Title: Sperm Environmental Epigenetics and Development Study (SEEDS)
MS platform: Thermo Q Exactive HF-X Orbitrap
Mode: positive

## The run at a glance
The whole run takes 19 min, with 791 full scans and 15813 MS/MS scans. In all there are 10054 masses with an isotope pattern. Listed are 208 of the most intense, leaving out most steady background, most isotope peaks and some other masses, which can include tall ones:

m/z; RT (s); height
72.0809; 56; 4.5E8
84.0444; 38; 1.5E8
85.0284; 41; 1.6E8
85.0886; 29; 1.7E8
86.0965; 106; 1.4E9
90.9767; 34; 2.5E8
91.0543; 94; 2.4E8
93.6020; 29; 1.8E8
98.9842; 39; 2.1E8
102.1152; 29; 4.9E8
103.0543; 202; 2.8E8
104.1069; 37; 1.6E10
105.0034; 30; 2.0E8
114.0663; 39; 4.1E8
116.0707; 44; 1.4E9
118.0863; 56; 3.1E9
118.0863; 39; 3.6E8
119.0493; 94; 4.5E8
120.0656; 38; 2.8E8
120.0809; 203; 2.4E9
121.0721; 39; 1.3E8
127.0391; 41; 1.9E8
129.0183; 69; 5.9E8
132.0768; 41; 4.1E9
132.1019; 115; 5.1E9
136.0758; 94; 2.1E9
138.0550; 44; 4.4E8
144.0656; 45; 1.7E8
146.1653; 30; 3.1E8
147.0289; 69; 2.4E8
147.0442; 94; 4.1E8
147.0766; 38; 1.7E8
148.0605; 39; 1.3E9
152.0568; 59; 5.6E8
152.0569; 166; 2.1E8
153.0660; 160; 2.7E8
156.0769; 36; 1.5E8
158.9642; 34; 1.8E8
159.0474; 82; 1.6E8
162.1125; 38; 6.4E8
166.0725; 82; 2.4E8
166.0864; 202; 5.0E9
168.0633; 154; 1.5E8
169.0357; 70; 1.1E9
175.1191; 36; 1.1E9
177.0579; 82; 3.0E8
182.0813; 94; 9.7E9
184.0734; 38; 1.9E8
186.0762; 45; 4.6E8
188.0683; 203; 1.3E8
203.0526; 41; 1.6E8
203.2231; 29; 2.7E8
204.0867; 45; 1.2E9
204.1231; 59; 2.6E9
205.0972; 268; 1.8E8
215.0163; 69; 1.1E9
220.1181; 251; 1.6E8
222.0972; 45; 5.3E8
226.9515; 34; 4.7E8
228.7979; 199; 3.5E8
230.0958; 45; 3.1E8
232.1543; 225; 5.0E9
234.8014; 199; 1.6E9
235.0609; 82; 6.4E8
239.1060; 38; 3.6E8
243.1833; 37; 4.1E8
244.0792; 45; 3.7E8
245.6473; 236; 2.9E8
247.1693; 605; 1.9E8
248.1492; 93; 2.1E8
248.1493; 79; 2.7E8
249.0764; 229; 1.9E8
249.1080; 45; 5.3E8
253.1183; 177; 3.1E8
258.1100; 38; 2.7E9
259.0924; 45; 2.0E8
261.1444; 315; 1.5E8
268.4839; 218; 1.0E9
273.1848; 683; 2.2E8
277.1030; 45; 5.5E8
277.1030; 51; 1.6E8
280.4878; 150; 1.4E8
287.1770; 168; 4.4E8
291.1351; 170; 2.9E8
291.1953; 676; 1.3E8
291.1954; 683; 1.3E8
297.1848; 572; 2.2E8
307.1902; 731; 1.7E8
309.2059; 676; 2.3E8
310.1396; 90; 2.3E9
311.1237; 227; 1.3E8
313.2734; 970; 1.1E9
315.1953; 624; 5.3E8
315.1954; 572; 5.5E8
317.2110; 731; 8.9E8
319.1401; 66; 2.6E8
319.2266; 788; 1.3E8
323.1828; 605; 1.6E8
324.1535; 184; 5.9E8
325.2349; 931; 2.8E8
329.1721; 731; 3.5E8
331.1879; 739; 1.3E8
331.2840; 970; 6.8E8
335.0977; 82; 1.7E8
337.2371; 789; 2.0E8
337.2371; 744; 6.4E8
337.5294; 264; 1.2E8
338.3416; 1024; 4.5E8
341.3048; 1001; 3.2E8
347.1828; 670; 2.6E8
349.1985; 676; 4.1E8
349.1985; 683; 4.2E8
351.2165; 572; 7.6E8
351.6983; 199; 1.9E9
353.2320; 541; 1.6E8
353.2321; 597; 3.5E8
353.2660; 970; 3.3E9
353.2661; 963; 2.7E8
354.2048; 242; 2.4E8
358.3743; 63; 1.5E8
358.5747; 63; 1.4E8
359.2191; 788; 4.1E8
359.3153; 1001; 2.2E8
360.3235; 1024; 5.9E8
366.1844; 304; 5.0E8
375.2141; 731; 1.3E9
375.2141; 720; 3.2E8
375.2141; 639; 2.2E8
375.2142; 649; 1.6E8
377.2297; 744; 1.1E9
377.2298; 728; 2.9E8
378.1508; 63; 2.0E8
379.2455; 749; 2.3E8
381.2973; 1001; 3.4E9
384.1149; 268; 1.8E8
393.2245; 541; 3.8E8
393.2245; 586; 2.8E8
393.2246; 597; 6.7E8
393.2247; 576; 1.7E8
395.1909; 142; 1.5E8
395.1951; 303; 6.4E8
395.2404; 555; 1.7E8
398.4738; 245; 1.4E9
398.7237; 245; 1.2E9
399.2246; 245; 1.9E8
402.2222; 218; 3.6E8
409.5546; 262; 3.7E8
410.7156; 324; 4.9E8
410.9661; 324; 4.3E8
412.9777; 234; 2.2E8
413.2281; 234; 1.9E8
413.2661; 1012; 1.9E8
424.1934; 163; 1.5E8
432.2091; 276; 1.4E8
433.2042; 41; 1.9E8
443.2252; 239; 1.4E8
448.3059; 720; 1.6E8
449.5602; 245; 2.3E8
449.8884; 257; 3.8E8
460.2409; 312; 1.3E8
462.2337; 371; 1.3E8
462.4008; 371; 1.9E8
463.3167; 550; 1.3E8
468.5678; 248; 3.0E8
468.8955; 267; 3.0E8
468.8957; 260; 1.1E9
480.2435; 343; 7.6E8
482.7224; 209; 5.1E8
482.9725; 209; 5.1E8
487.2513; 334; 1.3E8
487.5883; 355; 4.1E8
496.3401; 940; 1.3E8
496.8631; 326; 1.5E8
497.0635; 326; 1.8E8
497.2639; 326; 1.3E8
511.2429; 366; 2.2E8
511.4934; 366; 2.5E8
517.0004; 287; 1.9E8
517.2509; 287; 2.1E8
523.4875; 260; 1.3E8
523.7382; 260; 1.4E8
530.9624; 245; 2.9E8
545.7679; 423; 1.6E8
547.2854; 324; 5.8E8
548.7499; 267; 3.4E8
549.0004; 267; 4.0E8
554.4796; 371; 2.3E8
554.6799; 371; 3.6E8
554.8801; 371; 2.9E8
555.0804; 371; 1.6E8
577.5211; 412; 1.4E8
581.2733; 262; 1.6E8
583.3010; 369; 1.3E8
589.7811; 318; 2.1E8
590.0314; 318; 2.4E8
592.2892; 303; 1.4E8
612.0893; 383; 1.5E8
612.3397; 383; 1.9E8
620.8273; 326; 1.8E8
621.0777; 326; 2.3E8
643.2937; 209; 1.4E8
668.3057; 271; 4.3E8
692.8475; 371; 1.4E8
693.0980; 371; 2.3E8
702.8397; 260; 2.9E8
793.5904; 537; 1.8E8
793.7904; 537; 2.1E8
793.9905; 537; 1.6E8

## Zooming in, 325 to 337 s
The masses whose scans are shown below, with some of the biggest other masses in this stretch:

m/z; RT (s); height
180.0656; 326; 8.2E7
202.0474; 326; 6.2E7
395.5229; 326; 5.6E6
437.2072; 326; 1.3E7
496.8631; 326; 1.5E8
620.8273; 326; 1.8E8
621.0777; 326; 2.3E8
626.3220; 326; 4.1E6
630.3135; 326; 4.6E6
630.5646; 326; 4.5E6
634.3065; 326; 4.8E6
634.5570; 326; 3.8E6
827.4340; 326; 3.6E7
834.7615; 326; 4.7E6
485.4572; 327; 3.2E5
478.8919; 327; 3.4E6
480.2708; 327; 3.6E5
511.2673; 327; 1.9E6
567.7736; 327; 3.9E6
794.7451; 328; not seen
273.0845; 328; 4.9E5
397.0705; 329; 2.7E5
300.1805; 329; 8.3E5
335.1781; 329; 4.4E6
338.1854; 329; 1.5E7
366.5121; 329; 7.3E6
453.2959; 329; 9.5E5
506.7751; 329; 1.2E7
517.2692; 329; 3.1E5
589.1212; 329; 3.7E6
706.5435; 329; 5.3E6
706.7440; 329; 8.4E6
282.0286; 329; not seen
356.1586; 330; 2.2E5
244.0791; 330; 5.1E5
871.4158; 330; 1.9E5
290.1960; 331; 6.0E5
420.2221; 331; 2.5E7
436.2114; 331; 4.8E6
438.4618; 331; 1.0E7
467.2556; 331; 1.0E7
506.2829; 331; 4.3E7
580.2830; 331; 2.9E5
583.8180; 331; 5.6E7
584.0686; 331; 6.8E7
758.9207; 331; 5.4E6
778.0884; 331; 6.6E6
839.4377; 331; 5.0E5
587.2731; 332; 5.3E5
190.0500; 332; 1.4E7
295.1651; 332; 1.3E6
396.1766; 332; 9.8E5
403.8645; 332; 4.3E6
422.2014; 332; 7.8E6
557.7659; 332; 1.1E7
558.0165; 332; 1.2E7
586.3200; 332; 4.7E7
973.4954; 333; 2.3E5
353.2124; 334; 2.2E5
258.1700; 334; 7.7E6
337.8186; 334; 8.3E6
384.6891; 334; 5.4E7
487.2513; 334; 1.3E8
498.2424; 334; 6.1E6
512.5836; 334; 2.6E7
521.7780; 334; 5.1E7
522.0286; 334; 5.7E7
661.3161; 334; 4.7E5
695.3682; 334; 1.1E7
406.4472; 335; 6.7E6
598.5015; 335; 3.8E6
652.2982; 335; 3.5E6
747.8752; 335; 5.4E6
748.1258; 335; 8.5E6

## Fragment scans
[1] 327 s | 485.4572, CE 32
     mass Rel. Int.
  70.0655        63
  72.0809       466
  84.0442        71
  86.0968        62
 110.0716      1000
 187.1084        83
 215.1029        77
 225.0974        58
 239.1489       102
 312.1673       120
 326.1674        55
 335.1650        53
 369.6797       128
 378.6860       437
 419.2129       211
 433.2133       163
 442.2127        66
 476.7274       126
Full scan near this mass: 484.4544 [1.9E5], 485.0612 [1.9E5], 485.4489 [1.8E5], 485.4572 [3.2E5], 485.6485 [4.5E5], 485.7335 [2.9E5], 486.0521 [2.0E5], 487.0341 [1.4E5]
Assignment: Small ions: 110.0716 C5H8N3+, 86.0968 C5H12N+, 84.0442 C4H6NO+, 72.0809 C4H10N+, 70.0655 C4H8N+. The spectrum may be mixed.

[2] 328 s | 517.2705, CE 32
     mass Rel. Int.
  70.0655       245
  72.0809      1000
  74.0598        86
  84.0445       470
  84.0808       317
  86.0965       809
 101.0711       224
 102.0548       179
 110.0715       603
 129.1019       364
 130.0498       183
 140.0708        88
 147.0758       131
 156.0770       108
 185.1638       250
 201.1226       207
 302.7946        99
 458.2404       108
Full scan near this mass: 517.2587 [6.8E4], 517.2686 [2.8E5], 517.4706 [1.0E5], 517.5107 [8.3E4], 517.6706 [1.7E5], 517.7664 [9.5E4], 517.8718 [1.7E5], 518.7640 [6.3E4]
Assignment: Small ions: 156.0770 C6H10N3O2+, 140.0708 C7H10NO2+, 130.0498 C5H8NO3+, 110.0715 C5H8N3+, 102.0548 C4H8NO2+, 101.0711 C4H9N2O+, 86.0965 C5H12N+, 84.0808 C5H10N+, 84.0445 C4H6NO+, 74.0598 C3H8NO+, 72.0809 C4H10N+, 70.0655 C4H8N+. The spectrum may be mixed.

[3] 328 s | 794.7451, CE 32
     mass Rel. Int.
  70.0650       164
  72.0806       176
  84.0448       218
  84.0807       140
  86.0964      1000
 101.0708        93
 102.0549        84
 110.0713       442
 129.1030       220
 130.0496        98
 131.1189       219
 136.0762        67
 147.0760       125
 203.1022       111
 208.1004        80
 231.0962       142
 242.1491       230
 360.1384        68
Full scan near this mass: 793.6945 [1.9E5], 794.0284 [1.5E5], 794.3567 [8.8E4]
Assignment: Small ions: 136.0762 C8H10NO+, 130.0496 C5H8NO3+, 110.0713 C5H8N3+, 102.0549 C4H8NO2+, 101.0708 C4H9N2O+, 86.0964 C5H12N+, 84.0807 C5H10N+, 84.0448 C4H6NO+, 72.0806 C4H10N+, 70.0650 C4H8N+.

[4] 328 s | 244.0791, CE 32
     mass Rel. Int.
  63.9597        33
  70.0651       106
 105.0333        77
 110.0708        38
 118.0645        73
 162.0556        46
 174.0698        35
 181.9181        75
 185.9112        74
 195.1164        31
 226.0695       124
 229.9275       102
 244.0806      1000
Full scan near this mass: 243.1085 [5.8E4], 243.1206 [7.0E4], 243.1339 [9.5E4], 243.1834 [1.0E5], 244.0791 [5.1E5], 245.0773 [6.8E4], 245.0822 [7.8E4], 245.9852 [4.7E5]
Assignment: Ion C8H15NNaO6+, likely [M+Na]+ of C8H15NO6; structure open. Class: Organooxygen compounds. A better scan would help confirm this.
Assigned peaks: 70.0651: C4H8N+ (C4H7NaO6 lost); 105.0333: C7H5O+; 118.0645: C8H8N+; 226.0695: C8H13NNaO5+ (H2O lost); 244.0806: C8H15NNaO6+ (precursor)

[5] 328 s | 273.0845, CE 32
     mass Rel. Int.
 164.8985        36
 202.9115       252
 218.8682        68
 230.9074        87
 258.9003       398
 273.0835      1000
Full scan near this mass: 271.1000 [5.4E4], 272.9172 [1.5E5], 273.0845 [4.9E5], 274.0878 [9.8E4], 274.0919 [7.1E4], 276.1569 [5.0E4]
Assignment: Ion formula probably C12H14N2NaO4+. This ion alone may not settle the call.

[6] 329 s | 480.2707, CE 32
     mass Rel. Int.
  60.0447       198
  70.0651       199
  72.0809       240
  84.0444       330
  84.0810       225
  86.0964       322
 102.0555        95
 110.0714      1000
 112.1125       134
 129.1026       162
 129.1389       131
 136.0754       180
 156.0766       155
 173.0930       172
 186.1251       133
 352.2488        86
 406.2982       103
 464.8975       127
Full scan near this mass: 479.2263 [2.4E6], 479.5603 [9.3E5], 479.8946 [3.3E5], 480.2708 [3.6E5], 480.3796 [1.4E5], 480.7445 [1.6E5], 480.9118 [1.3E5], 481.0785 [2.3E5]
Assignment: Formula candidates: C24H38N3O7+, score 0.80. If right, neutral C24H37N3O7, [M+H]+. If C24H38N3O7+: assigned product ions: 352.2488 C20H34NO4+, 173.0930 C7H13N2O3+, 156.0766 C6H10N3O2+, 136.0754 C8H10NO+, 129.1389 C7H17N2+, 129.1026 C6H13N2O+, 112.1125 C7H14N+, 110.0714 C5H8N3+, 102.0555 C4H8NO2+, 86.0964 C5H12N+, 84.0810 C5H10N+, 84.0444 C4H6NO+, 72.0809 C4H10N+, 70.0651 C4H8N+, 60.0447 C2H6NO+. The spectrum may be mixed.

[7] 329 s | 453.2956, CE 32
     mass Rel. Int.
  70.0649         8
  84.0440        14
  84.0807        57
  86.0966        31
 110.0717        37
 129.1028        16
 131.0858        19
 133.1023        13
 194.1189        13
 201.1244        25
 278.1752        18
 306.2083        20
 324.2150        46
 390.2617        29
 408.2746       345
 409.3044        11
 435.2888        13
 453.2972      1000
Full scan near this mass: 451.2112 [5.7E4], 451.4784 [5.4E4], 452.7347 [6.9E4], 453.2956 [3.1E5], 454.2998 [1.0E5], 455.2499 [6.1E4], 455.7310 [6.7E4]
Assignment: Mass differences fit CH3NO to 408.2746. Small ions: 131.0858 C10H11+, 110.0717 C5H8N3+, 86.0966 C5H12N+, 84.0807 C5H10N+.

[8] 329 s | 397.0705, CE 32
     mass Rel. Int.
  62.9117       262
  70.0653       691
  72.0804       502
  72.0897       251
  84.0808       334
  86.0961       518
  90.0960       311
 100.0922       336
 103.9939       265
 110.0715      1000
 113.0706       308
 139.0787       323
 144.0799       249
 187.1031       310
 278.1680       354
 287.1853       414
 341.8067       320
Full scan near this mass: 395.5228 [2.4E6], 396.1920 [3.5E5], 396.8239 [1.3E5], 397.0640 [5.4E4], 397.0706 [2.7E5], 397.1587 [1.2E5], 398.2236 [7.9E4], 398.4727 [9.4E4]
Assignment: Small ions: 113.0706 C5H9N2O+, 110.0715 C5H8N3+, 86.0961 C5H12N+, 84.0808 C5H10N+, 72.0804 C4H10N+, 70.0653 C4H8N+. The spectrum may be mixed.

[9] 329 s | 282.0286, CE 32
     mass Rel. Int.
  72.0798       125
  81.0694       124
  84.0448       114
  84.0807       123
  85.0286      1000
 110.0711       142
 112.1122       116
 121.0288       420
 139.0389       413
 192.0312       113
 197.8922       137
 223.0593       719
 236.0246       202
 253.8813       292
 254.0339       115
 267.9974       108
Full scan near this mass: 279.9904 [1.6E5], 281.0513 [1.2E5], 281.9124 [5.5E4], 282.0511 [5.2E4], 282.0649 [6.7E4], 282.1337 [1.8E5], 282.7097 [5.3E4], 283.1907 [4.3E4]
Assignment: Mass differences fit CO to 254.0339. Small ions: 139.0389 C7H7O3+, 85.0286 C4H5O2+, 84.0807 C5H10N+, 84.0448 C4H6NO+, 81.0694 C6H9+.

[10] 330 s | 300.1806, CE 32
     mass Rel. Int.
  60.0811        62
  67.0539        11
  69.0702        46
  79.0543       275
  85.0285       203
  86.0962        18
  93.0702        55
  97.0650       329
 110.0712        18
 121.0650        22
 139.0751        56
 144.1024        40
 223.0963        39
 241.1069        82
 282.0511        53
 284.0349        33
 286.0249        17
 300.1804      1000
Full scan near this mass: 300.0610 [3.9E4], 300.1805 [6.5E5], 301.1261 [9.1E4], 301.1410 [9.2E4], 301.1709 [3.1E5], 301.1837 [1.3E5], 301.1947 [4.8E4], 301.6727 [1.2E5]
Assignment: Fragments are those of a acylcarnitine. Mass fits CAR 8:2;O, C15H25NO5, as [M+H]+. The places of the oxygens and of any double bond are not determined.
Assigned peaks: 60.0811: C3H10N+; 69.0702: C5H9+; 79.0543: C6H7+; 85.0285: C4H5O2+; 86.0962: C5H12N+; 93.0702: C7H9+; 97.0650: C6H9O+; 121.0650: C8H9O+ (C7H17NO4 lost); 139.0751: C8H11O2+ (C7H15NO3 lost); 144.1024: C7H14NO2+ (C8H12O3 lost); 223.0963: C12H15O4+; 241.1069: C12H17O5+ (C3H9N lost); 300.1804: C15H26NO5+ (precursor)

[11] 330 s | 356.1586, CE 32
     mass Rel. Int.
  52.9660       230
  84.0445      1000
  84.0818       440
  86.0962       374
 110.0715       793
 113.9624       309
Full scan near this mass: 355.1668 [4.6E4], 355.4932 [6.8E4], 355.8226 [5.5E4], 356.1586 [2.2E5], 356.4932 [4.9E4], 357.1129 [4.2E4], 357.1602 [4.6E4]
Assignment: Small ions: 110.0715 C5H8N3+, 86.0962 C5H12N+, 84.0445 C4H6NO+.

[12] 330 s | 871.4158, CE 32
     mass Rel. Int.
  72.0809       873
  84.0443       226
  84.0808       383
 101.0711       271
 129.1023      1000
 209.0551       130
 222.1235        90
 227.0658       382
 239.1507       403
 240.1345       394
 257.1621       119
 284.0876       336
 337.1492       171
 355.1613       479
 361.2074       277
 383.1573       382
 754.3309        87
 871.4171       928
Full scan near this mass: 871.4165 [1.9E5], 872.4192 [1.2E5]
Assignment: Small ions: 129.1023 C6H13N2O+, 101.0711 C4H9N2O+, 84.0808 C5H10N+, 84.0443 C4H6NO+, 72.0809 C4H10N+.

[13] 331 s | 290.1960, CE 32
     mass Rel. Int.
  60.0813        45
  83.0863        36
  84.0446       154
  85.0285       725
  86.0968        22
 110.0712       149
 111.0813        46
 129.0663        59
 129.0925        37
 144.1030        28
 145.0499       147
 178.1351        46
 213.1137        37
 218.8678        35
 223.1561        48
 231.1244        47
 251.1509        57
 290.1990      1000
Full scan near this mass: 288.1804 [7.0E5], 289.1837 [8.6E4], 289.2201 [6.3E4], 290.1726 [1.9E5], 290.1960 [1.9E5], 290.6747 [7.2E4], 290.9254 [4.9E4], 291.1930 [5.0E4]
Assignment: Small ions: 145.0499 C6H9O4+, 110.0712 C5H8N3+, 85.0285 C4H5O2+, 84.0446 C4H6NO+, 60.0813 C3H10N+. The spectrum may be mixed.

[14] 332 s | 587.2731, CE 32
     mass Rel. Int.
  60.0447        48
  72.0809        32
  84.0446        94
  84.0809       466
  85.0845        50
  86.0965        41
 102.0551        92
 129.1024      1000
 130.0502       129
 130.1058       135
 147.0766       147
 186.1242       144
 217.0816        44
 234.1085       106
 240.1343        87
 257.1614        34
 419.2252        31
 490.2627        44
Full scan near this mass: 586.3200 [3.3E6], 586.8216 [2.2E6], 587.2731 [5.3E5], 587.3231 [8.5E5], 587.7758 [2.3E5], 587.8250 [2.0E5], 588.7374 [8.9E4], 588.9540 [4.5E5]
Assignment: Small ions: 147.0766 C5H11N2O3+, 130.0502 C5H8NO3+, 129.1024 C6H13N2O+, 102.0551 C4H8NO2+, 84.0809 C5H10N+, 84.0446 C4H6NO+. The spectrum may be mixed.

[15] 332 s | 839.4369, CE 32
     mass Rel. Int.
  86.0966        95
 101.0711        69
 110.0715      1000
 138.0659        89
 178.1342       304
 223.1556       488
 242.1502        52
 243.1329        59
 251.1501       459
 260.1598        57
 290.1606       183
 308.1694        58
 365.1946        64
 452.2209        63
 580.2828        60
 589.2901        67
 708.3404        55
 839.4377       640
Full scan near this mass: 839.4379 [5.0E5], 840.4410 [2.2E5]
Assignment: Ion C35H59N12O12+, likely [M+H]+ of C35H58N12O12; structure open.
Assigned peaks: 86.0966: C5H12N+; 101.0711: C4H9N2O+; 110.0715: C5H8N3+; 138.0659: C6H8N3O+; 178.1342: C10H16N3+; 223.1556: C11H19N4O+; 242.1502: C11H20N3O3+; 839.4377: C35H59N12O12+ (precursor)

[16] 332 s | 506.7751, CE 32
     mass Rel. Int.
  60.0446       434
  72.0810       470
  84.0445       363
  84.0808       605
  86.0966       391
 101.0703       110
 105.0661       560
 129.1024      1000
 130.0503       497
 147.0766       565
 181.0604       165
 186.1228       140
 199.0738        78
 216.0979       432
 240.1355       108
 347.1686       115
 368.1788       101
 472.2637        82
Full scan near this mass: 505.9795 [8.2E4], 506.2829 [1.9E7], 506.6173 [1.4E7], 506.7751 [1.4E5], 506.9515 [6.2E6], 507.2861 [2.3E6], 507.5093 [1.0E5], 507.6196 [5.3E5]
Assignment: Small ions: 147.0766 C5H11N2O3+, 130.0503 C5H8NO3+, 129.1024 C6H13N2O+, 105.0661 C3H9N2O2+, 86.0966 C5H12N+, 84.0808 C5H10N+, 84.0445 C4H6NO+, 72.0810 C4H10N+, 60.0446 C2H6NO+. The spectrum may be mixed.

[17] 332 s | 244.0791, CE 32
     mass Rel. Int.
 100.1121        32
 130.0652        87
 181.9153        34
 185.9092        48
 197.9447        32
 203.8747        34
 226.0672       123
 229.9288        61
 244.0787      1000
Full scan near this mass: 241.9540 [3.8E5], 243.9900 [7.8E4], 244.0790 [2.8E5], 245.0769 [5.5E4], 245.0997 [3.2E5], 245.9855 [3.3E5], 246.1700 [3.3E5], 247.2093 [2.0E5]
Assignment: Ion formula probably C8H15NNaO6+.

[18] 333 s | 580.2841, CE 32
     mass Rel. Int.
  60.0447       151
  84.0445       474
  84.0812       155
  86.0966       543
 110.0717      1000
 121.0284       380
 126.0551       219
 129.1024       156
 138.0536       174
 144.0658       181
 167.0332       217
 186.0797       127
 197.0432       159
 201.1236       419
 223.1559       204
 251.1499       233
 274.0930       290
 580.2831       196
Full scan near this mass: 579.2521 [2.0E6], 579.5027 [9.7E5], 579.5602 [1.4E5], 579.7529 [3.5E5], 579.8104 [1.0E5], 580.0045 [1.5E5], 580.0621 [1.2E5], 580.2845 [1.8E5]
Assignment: Ion C24H38N9O8+, likely [M+H]+ of C24H37N9O8; structure open. A better scan would help confirm this. The spectrum may be mixed.
Assigned peaks: 60.0447: C2H6NO+; 84.0445: C4H6NO+; 84.0812: C5H10N+; 86.0966: C5H12N+; 110.0717: C5H8N3+; 121.0284: C7H5O2+; 126.0551: C6H8NO2+; 129.1024: C6H13N2O+; 138.0536: C5H6N4O+•; 144.0658: C6H10NO3+; 167.0332: C8H7O4+; 186.0797: C11H10N2O+•; 197.0432: C7H7N3O4+•; 201.1236: C9H17N2O3+; 223.1559: C11H19N4O+; 580.2831: C24H38N9O8+ (precursor)

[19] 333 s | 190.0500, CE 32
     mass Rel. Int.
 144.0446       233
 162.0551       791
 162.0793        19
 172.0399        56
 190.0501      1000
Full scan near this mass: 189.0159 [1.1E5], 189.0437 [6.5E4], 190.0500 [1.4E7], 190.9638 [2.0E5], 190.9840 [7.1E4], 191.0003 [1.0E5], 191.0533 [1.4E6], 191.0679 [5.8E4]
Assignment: Likely Kynurenic acid, O=C(O)c1cc(=O)c2ccccc2[nH]1 (C10H7NO3, [M+H]+). Class: Quinolines and derivatives.
Chance of each structure for C10H7NO3 [M+H]+: Kynurenic acid, O=C(O)c1cc(=O)c2ccccc2[nH]1 (0.77); 8-hydroxy-2-quinolinecarboxylic acid, O=C(O)c1ccc2cccc(O)c2n1 (0.05); not listed (0.18)
Assigned peaks: 144.0446: C9H6NO+ (CH2O2 lost); 162.0551: C9H8NO2+ (CO lost); 172.0399: C10H6NO2+ (H2O lost); 190.0501: C10H8NO3+ (precursor)

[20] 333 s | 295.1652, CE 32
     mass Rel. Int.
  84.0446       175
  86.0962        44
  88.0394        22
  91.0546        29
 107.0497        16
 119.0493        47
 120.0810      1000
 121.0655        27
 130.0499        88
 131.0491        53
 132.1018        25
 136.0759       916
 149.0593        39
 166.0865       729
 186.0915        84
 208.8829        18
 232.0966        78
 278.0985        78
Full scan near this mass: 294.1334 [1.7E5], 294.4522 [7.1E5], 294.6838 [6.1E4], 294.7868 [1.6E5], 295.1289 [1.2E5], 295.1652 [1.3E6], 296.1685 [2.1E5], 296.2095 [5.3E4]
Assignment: Ion C15H23N2O4+, likely [M+H]+ of C15H22N2O4; structure open.
Chance of each structure for C15H22N2O4 [M+H]+: H-Tyr-Ile-OH, CCC(C)C(NC(=O)C(N)Cc1ccc(O)cc1)C(=O)O (0.14); H-Tyr-Leu-OH, CC(C)CC(NC(=O)C(N)Cc1ccc(O)cc1)C(=O)O (0.13); not listed (0.73)
Assigned peaks: 84.0446: C4H6NO+; 86.0962: C5H12N+; 119.0493: C8H7O+ (C7H16N2O3 lost); 120.0810: C8H10N+ (C7H13NO4 lost); 130.0499: C5H8NO3+ (C10H15NO lost); 131.0491: C9H7O+ (C6H16N2O3 lost); 136.0759: C8H10NO+ (C7H13NO3 lost); 166.0865: C9H12NO2+ (C6H11NO2 lost); 186.0915: C12H12NO+; 232.0966: C13H14NO3+

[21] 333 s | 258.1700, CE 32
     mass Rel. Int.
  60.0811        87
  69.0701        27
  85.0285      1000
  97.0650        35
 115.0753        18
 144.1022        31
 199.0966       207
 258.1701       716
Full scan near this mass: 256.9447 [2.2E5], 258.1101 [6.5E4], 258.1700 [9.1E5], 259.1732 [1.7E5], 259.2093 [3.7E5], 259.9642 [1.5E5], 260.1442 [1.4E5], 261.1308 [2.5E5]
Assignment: acylcarnitine; CAR 6:1; C13H23NO4; [M+H]+.
Assigned peaks: 60.0811: C3H10N+ (C10H14O4 lost); 85.0285: C4H5O2+ (C9H19NO2 lost); 199.0966: C10H15O4+ (C3H9N lost); 258.1701: C13H24NO4+ (precursor)

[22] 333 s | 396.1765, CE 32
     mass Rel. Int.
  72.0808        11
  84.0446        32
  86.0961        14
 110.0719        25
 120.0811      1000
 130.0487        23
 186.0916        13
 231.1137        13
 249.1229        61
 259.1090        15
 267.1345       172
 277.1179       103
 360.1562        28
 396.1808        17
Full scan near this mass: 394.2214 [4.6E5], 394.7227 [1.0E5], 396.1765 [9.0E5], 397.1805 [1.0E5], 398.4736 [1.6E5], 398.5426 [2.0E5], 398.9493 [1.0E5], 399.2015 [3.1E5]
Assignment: Tentatively Phe-Glu-Thr, CC(O)C(NC(=O)C(CCC(=O)O)NC(=O)C(N)Cc1ccccc1)C(=O)O or a related isomer (C18H25N3O7, [M+H]+).
Assigned peaks: 120.0811: C8H10N+; 249.1229: C13H17N2O3+ (C5H9NO4 lost); 267.1345: C13H19N2O4+ (C5H7NO3 lost); 277.1179: C14H17N2O4+ (C4H9NO3 lost); 396.1808: C18H26N3O7+ (precursor)

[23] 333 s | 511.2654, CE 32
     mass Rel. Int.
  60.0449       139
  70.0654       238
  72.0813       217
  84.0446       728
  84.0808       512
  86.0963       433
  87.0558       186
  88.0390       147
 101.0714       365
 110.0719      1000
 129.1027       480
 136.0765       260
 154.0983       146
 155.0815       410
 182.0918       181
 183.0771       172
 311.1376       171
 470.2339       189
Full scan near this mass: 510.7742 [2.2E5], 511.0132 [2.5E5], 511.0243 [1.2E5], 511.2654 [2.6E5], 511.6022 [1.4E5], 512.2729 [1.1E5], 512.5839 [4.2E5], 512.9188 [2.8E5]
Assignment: Small ions: 155.0815 C7H11N2O2+, 129.1027 C6H13N2O+, 101.0714 C4H9N2O+, 88.0390 C3H6NO2+, 87.0558 C3H7N2O+, 86.0963 C5H12N+, 84.0808 C5H10N+, 84.0446 C4H6NO+, 72.0813 C4H10N+, 70.0654 C4H8N+, 60.0449 C2H6NO+. The spectrum may be mixed.

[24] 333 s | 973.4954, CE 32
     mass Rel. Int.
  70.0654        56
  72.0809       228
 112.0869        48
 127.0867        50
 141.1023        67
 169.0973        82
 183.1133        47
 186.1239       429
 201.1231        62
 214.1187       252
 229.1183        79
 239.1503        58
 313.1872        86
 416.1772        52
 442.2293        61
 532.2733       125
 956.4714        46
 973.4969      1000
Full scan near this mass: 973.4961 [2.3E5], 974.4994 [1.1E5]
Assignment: Ion C40H69N12O16+, likely [M+H]+ of C40H68N12O16; structure open.
Assigned peaks: 70.0654: C4H8N+; 72.0809: C4H10N+; 112.0869: C5H10N3+; 127.0867: C6H11N2O+; 141.1023: C7H13N2O+; 169.0973: C8H13N2O2+; 183.1133: C9H15N2O2+; 186.1239: C8H16N3O2+; 201.1231: C9H17N2O3+; 214.1187: C9H16N3O3+; 229.1183: C10H17N2O4+; 239.1503: C11H19N4O2+; 313.1872: C14H25N4O4+; 956.4714: C40H66N11O16+ (NH3 lost); 973.4969: C40H69N12O16+ (precursor)

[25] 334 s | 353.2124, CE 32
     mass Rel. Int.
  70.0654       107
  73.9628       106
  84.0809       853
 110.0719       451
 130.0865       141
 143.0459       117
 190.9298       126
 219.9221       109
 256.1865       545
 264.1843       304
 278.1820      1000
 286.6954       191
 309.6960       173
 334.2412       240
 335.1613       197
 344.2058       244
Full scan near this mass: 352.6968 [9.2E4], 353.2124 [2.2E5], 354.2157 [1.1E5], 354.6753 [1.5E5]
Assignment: Small ions: 130.0865 C6H12NO2+, 84.0809 C5H10N+, 70.0654 C4H8N+.

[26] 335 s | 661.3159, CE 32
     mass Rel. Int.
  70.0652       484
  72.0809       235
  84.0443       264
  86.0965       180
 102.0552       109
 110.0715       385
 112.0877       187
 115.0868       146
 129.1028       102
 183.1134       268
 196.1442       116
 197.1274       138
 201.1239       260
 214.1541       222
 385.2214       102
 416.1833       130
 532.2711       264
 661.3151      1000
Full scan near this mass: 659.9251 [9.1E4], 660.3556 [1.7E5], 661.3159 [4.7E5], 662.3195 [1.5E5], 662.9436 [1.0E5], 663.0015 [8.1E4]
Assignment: Ion C26H45N8O12+, likely [M+H]+ of C26H44N8O12; structure open. A better scan would help confirm this.
Assigned peaks: 70.0652: C4H8N+; 72.0809: C4H10N+; 84.0443: C4H6NO+; 86.0965: C5H12N+; 102.0552: C4H8NO2+; 110.0715: C5H8N3+; 112.0877: C5H10N3+; 115.0868: C5H11N2O+; 129.1028: C6H13N2O+; 183.1134: C9H15N2O2+; 196.1442: C10H18N3O+; 197.1274: C8H15N5O+•; 201.1239: C9H17N2O3+; 661.3151: C26H45N8O12+ (precursor)

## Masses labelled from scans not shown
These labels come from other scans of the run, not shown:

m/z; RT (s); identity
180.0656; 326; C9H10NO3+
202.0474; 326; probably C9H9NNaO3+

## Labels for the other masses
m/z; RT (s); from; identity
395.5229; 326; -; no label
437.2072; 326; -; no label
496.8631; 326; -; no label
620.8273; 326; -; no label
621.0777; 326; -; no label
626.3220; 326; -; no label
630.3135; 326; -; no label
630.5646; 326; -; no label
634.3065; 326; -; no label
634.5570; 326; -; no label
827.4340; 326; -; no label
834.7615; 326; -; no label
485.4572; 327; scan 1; no label
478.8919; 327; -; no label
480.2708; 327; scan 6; no label
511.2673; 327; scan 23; no label
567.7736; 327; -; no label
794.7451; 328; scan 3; no label
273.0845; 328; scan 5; tentatively C12H14N2NaO4+
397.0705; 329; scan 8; no label
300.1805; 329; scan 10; CAR 8:2;O, C15H25NO5 [M+H]+
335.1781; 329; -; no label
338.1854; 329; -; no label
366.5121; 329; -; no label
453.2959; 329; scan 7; no label
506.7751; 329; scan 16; no label
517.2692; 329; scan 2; no label
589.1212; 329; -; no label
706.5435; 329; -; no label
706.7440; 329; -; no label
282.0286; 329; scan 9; no label
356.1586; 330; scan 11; no label
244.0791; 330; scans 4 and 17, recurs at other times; probably C8H15NO6 [M+Na]+ (perhaps background, or a peak's tail)
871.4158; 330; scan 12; no label
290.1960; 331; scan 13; no label
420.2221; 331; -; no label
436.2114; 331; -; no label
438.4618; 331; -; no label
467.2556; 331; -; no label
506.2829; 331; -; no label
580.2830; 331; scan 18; probably C24H37N9O8 [M+H]+ (the spectrum may be mixed)
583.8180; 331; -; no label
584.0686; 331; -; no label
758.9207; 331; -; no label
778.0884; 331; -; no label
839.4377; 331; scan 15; probably C35H58N12O12 [M+H]+
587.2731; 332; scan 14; no label
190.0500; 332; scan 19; likely Kynurenic acid, C10H7NO3 [M+H]+
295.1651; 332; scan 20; probably C15H22N2O4 [M+H]+
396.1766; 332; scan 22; tentatively Phe-Glu-Thr or an isomer, C18H25N3O7 [M+H]+
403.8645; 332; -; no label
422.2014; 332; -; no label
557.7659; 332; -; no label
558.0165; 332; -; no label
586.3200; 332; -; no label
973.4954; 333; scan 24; probably C40H68N12O16 [M+H]+
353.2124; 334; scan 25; no label
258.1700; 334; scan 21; CAR 6:1, C13H23NO4 [M+H]+
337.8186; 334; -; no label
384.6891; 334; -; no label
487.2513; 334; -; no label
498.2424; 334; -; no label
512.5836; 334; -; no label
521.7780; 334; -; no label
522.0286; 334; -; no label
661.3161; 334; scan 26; probably C26H44N8O12 [M+H]+
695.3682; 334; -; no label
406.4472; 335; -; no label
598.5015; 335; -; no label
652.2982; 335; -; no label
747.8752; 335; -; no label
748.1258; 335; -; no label